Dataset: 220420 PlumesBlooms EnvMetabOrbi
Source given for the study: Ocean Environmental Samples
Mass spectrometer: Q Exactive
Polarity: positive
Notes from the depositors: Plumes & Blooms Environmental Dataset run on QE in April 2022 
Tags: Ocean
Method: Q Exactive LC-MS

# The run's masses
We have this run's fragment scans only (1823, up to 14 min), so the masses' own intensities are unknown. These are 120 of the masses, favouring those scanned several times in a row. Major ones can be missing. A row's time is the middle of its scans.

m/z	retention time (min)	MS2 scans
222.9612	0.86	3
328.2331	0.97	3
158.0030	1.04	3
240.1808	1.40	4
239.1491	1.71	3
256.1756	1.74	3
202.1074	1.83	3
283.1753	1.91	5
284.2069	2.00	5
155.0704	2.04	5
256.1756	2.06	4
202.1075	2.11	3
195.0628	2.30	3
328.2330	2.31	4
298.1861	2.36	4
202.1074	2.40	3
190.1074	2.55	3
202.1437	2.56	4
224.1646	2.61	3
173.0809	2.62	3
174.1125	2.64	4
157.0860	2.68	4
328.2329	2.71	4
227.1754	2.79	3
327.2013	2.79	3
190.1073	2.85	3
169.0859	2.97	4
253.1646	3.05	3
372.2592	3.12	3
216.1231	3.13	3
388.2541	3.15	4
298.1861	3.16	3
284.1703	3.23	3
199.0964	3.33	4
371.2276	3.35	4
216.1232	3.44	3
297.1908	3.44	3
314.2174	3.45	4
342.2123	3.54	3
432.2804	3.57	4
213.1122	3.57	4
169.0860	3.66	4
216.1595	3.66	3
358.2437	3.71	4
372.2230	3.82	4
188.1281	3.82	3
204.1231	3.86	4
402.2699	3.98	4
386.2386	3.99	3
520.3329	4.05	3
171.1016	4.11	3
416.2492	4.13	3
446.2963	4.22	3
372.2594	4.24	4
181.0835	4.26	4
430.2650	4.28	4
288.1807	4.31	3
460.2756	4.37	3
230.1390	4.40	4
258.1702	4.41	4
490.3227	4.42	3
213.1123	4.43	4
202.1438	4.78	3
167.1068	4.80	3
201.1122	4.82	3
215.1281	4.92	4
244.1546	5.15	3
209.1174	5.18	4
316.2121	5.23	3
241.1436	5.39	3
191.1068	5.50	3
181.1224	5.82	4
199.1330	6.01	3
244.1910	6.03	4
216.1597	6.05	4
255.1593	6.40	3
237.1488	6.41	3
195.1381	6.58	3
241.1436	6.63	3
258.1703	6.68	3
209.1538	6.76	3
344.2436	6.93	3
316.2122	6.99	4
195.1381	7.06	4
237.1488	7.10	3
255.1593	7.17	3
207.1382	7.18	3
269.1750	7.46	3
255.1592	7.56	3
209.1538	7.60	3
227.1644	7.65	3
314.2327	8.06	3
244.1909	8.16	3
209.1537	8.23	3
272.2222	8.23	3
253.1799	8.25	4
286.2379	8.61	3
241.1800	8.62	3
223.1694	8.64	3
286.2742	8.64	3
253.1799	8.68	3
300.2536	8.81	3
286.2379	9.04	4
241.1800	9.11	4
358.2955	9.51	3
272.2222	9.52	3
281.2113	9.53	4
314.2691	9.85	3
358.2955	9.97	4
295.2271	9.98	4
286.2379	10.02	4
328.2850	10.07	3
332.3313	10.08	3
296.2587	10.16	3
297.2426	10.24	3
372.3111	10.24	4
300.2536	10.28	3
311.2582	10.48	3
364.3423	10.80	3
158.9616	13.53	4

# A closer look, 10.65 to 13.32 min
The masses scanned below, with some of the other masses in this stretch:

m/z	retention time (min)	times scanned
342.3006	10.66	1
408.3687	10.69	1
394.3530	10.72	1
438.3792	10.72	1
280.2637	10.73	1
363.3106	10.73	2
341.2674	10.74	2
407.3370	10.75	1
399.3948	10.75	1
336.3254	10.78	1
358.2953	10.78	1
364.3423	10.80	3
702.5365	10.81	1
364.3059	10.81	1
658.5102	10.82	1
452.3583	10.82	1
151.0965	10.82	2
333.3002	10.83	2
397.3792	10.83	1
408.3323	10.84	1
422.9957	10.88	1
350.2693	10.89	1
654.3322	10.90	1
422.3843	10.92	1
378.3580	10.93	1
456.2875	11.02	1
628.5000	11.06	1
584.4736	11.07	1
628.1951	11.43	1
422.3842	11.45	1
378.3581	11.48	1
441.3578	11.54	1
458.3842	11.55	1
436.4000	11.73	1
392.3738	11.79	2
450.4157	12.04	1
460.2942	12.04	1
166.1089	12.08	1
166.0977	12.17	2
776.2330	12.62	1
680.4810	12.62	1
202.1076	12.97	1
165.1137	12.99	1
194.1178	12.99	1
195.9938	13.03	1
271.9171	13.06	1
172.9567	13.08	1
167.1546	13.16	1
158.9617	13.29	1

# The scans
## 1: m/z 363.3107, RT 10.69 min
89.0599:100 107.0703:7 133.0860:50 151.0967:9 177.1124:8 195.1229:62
[M+H]+ of C20H42O5; a weak lead is 3,6,9,12-Tetraoxatetracosan-1-ol, CCCCCCCCCCCCOCCOCCOCCOCCO or something close to it. (p = 0.50). Likely class: Organooxygen compounds.
Assigned peaks: 195.1229 C8H19O5+ | 151.0967 C6H15O4+ | 107.0703 C4H11O3+

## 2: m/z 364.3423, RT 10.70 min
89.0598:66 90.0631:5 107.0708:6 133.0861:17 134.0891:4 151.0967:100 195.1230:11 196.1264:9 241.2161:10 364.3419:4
Ion C20H46NO4+, likely [M+NH4]+ of C20H42O4; structure open. (p = 0.77). Likely class: Organooxygen compounds.
Assigned peaks: 364.3419 C20H46NO4+ precursor | 151.0967 C6H15O4+ | 107.0708 C4H11O3+
Structure candidates for C20H42O4 [M+NH4]+, most likely first: 2-[2-(2-tetradecoxyethoxy)ethoxy]ethanol, CCCCCCCCCCCCCCOCCOCCOCCO 0.51 | 2-[2-(2-tetradecan-2-yloxyethoxy)ethoxy]ethanol, CCCCCCCCCCCCC(C)OCCOCCOCCO 0.05 | something else 0.44

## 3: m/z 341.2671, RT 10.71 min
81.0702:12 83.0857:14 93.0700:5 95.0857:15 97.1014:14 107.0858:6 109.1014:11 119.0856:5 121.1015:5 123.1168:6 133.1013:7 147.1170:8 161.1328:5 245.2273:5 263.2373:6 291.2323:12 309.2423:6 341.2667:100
By mass alone: 123.1168 C9H15+, 119.0856 C9H11+, 109.1014 C8H13+, 107.0858 C8H11+, 97.1014 C7H13+, 95.0857 C7H11+, 93.0700 C7H9+, 83.0857 C6H11+, 81.0702 C6H9+. Formula: undetermined. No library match.

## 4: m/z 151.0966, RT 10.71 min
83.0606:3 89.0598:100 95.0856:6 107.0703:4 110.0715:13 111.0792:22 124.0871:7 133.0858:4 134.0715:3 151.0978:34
Likely Triethylene glycol, OCCOCCOCCO (C6H14O4, [M+H]+). (p = 0.77). Likely class: Organooxygen compounds.
Assigned peaks: 151.0978 C6H15O4+ precursor | 89.0598 C4H9O2+ from *CCOCCO
Structure candidates for C6H14O4 [M+H]+, most likely first: Triethylene glycol, OCCOCCOCCO 0.77 | something else 0.23

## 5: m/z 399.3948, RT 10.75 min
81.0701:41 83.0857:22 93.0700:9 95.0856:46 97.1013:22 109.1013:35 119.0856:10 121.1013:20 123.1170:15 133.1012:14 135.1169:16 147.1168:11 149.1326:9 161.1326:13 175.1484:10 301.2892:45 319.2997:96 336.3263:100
By mass alone: 161.1326 C12H17+, 149.1326 C11H17+, 147.1168 C11H15+, 135.1169 C10H15+, 123.1170 C9H15+, 119.0856 C9H11+, 109.1013 C8H13+, 97.1013 C7H13+, 95.0856 C7H11+, 93.0700 C7H9+, 83.0857 C6H11+, 81.0701 C6H9+. Tentative formulas, best first: C24H51N2O2+ 0.43. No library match.

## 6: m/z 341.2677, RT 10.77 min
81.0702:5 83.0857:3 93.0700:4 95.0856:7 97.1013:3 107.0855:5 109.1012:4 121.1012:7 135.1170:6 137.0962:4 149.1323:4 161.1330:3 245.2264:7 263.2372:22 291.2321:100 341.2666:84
By mass alone: 135.1170 C10H15+, 95.0856 C7H11+. Formula: undetermined. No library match.

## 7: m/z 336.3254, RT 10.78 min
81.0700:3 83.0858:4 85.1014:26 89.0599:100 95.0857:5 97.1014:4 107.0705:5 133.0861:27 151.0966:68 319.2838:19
By mass alone: 107.0705 C4H11O3+, 95.0857 C7H11+, 89.0599 C4H9O2+, 85.1014 C6H13+. Possible markers: 89.0599 (polyethylene glycol unit). Formula: undetermined. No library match.

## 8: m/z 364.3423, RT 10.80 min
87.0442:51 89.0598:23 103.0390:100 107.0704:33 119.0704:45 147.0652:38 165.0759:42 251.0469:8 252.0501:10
Ion C20H46NO4+, likely [M+NH4]+ of C20H42O4; structure open. This scan alone may not settle the call. (p = 0.70).
Assigned peaks: 119.0704 C5H11O3+ | 107.0704 C4H11O3+ | 103.0390 C4H7O3+ | 87.0442 C4H7O2+

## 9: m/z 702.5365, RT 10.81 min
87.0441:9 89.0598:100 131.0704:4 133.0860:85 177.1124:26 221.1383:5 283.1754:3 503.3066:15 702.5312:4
Tentative composition C35H76NO12+. (p = 0.58).
Assigned peaks: 702.5312 C35H76NO12+ precursor | 503.3066 C22H47O12+ | 221.1383 C10H21O5+ | 177.1124 C8H17O4+ | 89.0598 C4H9O2+ | 87.0441 C4H7O2+
Structure candidates for C35H72O12 [M+NH4]+, most likely first: CCCCCCCCCCCCCOCCOCCOCCOCCOCCOCCOCCOCCOCCOCCOCCO 0.41 | something else 0.59

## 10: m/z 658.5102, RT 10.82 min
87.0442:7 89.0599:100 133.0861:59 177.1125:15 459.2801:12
Ion C33H72NO11+, likely [M+NH4]+ of C33H68O11; structure open. (p = 0.78). Likely class: Organooxygen compounds.
Assigned peaks: 459.2801 C20H43O11+ | 177.1125 C8H17O4+ | 89.0599 C4H9O2+ | 87.0442 C4H7O2+
Structure candidates for C33H68O11 [M+NH4]+, most likely first: C13-Alcohol-10-ethoxylate, CCCCCCCCCCCCCOCCOCCOCCOCCOCCOCCOCCOCCOCCOCCO 0.23 | CCCCCCCCCCCC(C)OCCOCCOCCOCCOCCOCCOCCOCCOCCOCCO 0.20 | CC(C)CCCCCCCCCCOCCOCCOCCOCCOCCOCCOCCOCCOCCOCCO 0.05 | something else 0.52

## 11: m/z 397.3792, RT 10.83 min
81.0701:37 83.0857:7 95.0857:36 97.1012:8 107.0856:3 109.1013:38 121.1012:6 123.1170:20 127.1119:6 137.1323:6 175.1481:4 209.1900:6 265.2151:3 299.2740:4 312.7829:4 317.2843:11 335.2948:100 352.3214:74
Neutral losses: C2H7N to 352.3214. By mass alone: 137.1323 C10H17+, 127.1119 C8H15O+, 123.1170 C9H15+, 109.1013 C8H13+, 97.1012 C7H13+, 95.0857 C7H11+, 83.0857 C6H11+, 81.0701 C6H9+. Tentative formulas, best first: C24H49N2O2+ 0.22. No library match.

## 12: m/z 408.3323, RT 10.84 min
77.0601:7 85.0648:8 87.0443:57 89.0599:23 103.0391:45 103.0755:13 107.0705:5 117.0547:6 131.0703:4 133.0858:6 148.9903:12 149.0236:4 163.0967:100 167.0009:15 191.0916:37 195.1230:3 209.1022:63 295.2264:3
Ion C21H46NO6+, likely [M+NH4]+ of C21H42O6; structure open. (p = 0.90).
Assigned peaks: 209.1022 C8H17O6+ | 191.0916 C8H15O5+ | 163.0967 C7H15O4+ | 117.0547 C5H9O3+ | 107.0705 C4H11O3+ | 103.0755 C5H11O2+ | 103.0391 C4H7O3+ | 87.0443 C4H7O2+ | 85.0648 C5H9O+ | 77.0601 C3H9O2+

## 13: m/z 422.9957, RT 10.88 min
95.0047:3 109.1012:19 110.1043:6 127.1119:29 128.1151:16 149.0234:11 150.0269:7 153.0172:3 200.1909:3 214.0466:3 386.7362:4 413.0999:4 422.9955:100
By mass alone: 127.1119 C8H15O+, 109.1012 C8H13+. Formula: undetermined. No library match.

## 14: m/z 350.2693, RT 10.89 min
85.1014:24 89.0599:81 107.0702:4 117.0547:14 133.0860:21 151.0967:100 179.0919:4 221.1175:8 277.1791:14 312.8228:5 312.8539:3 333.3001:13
Tentative composition C21H36NO3+. (p = 0.58).
Assigned peaks: 221.1175 C13H17O3+ | 117.0547 C5H9O3+ | 107.0702 C4H11O3+ | 85.1014 C6H13+

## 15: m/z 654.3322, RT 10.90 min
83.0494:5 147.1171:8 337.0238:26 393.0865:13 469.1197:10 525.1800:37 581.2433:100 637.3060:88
[M+NH4]+ of C33H50O8P2; best candidate, uncertain: CC(C)(C)c1ccc(OP2(=O)OCC3(CO2)COP(=O)(Oc2ccc(C(C)(C)C)cc2C(C)(C)C)OC3)c(C(C)(C)C)c1. (p = 0.66). Likely class: Organic phosphoric acids and derivatives.
Assigned peaks: 637.3060 C33H51O8P2+ loss of NH3 | 581.2433 C29H43O8P2+ loss of C4H11N | 525.1800 C25H35O8P2+ | 393.0865 C15H23O8P2+ | 337.0238 C11H15O8P2+ | 147.1171 C11H15+ | 83.0494 C5H7O+
Structure candidates for C33H50O8P2 [M+NH4]+, most likely first: CC(C)(C)c1ccc(OP2(=O)OCC3(CO2)COP(=O)(Oc2ccc(C(C)(C)C)cc2C(C)(C)C)OC3)c(C(C)(C)C)c1 0.66 | something else 0.34

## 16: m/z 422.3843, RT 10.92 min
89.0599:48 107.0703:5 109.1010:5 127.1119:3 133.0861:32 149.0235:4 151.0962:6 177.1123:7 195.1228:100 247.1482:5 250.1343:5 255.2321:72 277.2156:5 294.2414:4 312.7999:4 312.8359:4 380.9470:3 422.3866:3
[M+NH4]+ of C23H48O5; a weak lead is 2-[2-[2-(2-pentadecoxyethoxy)ethoxy]ethoxy]ethanol, CCCCCCCCCCCCCCCOCCOCCOCCOCCO or something close to it. (p = 0.52).
Assigned peaks: 422.3866 C23H52NO5+ precursor | 195.1228 C8H19O5+ | 151.0962 C6H15O4+ | 109.1010 C8H13+ | 107.0703 C4H11O3+

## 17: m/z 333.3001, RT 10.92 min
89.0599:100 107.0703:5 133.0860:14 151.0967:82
Likely 2-[2-(2-tridecoxyethoxy)ethoxy]ethanol, CCCCCCCCCCCCCOCCOCCOCCO or a close isomer (C19H40O4, [M+H]+). (p = 0.70). Likely class: Organooxygen compounds.
Assigned peaks: 151.0967 C6H15O4+ | 107.0703 C4H11O3+

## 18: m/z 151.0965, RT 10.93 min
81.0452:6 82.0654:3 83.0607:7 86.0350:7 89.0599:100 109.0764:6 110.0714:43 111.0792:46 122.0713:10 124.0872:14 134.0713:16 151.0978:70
The ion is C6H15O4+.

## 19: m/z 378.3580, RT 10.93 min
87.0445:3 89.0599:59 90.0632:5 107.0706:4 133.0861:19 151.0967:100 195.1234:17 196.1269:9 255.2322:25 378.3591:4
[M+NH4]+ of C21H44O4; a weak lead is 2-[2-(2-pentadecoxyethoxy)ethoxy]ethanol, CCCCCCCCCCCCCCCOCCOCCOCCO or something close to it. (p = 0.52). Likely class: Organooxygen compounds.
Assigned peaks: 378.3591 C21H48NO4+ precursor | 151.0967 C6H15O4+ | 107.0706 C4H11O3+

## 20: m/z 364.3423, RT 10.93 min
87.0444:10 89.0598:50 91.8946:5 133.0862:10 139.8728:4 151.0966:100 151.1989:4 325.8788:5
Ion C20H46NO4+, likely [M+NH4]+ of C20H42O4; structure open. (p = 0.78). Likely class: Organooxygen compounds.
Assigned peaks: 151.0966 C6H15O4+ | 87.0444 C4H7O2+
Structure candidates for C20H42O4 [M+NH4]+, most likely first: 2-[2-(2-tetradecoxyethoxy)ethoxy]ethanol, CCCCCCCCCCCCCCOCCOCCOCCO 0.51 | 2-[2-(2-tetradecan-2-yloxyethoxy)ethoxy]ethanol, CCCCCCCCCCCCC(C)OCCOCCOCCO 0.05 | something else 0.44

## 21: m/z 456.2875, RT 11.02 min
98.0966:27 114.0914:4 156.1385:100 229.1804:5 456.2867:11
By mass alone: 156.1385 C9H18NO+, 98.0966 C6H12N+. Tentative formulas, best first: C24H43NO5P+ 0.39. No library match.

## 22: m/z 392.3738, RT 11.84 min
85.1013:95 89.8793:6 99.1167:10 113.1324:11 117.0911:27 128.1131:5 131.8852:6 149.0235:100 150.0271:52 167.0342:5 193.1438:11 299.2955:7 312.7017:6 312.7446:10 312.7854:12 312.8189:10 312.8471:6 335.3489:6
Ion C22H50NO4+, likely [M+NH4]+ of C22H46O4; structure open.

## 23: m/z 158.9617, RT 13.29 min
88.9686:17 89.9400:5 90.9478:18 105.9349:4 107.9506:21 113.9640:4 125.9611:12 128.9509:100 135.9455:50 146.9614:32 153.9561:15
Reads as salt cluster ion. (p = 0.80)

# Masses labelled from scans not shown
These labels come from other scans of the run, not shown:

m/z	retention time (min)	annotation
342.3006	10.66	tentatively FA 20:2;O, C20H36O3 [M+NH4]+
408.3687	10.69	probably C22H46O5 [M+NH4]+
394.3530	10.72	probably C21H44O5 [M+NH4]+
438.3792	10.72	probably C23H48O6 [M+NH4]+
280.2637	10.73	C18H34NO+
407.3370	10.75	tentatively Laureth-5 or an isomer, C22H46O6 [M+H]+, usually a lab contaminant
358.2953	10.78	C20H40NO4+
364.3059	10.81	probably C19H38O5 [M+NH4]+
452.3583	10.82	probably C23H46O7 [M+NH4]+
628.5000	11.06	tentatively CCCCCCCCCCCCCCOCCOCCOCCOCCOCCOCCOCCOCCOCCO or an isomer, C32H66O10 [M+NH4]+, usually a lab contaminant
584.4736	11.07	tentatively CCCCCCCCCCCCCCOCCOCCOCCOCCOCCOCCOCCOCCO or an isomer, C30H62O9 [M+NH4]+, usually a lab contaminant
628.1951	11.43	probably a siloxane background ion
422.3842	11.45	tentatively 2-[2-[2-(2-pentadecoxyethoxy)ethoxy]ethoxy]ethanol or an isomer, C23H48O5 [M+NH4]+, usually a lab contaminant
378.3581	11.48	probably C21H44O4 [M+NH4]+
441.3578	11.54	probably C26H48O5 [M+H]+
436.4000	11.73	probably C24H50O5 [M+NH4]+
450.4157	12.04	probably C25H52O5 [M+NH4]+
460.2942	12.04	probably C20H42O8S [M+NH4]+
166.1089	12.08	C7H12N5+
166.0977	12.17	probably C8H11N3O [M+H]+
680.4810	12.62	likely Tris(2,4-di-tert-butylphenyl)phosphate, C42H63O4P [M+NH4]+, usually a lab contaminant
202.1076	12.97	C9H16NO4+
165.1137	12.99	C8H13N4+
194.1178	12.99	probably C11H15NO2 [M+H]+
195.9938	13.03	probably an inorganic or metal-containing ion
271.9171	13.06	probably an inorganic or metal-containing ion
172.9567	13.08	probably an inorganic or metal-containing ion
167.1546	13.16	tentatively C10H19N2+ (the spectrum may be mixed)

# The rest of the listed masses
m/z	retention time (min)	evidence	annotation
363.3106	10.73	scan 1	tentatively 3,6,9,12-Tetraoxatetracosan-1-ol or an isomer, C20H42O5 [M+H]+, usually a lab contaminant
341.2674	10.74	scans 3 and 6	unknown
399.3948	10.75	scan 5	unknown
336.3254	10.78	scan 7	unknown
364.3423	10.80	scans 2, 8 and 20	probably C20H42O4 [M+NH4]+
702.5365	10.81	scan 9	tentatively C35H76NO12+
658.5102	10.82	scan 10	probably C33H68O11 [M+NH4]+
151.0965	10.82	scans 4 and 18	likely Triethylene glycol, C6H14O4 [M+H]+, usually a lab contaminant
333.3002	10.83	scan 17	likely 2-[2-(2-tridecoxyethoxy)ethoxy]ethanol or an isomer, C19H40O4 [M+H]+, usually a lab contaminant
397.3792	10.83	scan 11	unknown
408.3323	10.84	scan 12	probably C21H42O6 [M+NH4]+
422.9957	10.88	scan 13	unknown
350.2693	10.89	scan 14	tentatively C21H36NO3+
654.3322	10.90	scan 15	tentatively CC(C)(C)c1ccc(OP2(=O)OCC3(CO2)COP(=O)(Oc2ccc(C(C)(C)C)cc2C(C)(C)C)OC3)c(C(C)(C)C)c1, C33H50O8P2 [M+NH4]+, usually a lab contaminant
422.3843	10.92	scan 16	tentatively 2-[2-[2-(2-pentadecoxyethoxy)ethoxy]ethoxy]ethanol or an isomer, C23H48O5 [M+NH4]+, usually a lab contaminant
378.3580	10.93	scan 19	tentatively 2-[2-(2-pentadecoxyethoxy)ethoxy]ethanol or an isomer, C21H44O4 [M+NH4]+, usually a lab contaminant
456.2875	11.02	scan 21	unknown
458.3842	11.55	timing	probably [M+NH4]+ of the molecule that gives 441.3578 (C26H48O5)
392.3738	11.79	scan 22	probably C22H46O4 [M+NH4]+
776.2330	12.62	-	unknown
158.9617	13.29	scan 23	probably a salt cluster ion

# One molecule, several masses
- At 11.54 min, 2 masses probably come from one molecule, C26H48O5: 441.3578 [M+H]+ and 458.3842 [M+NH4]+.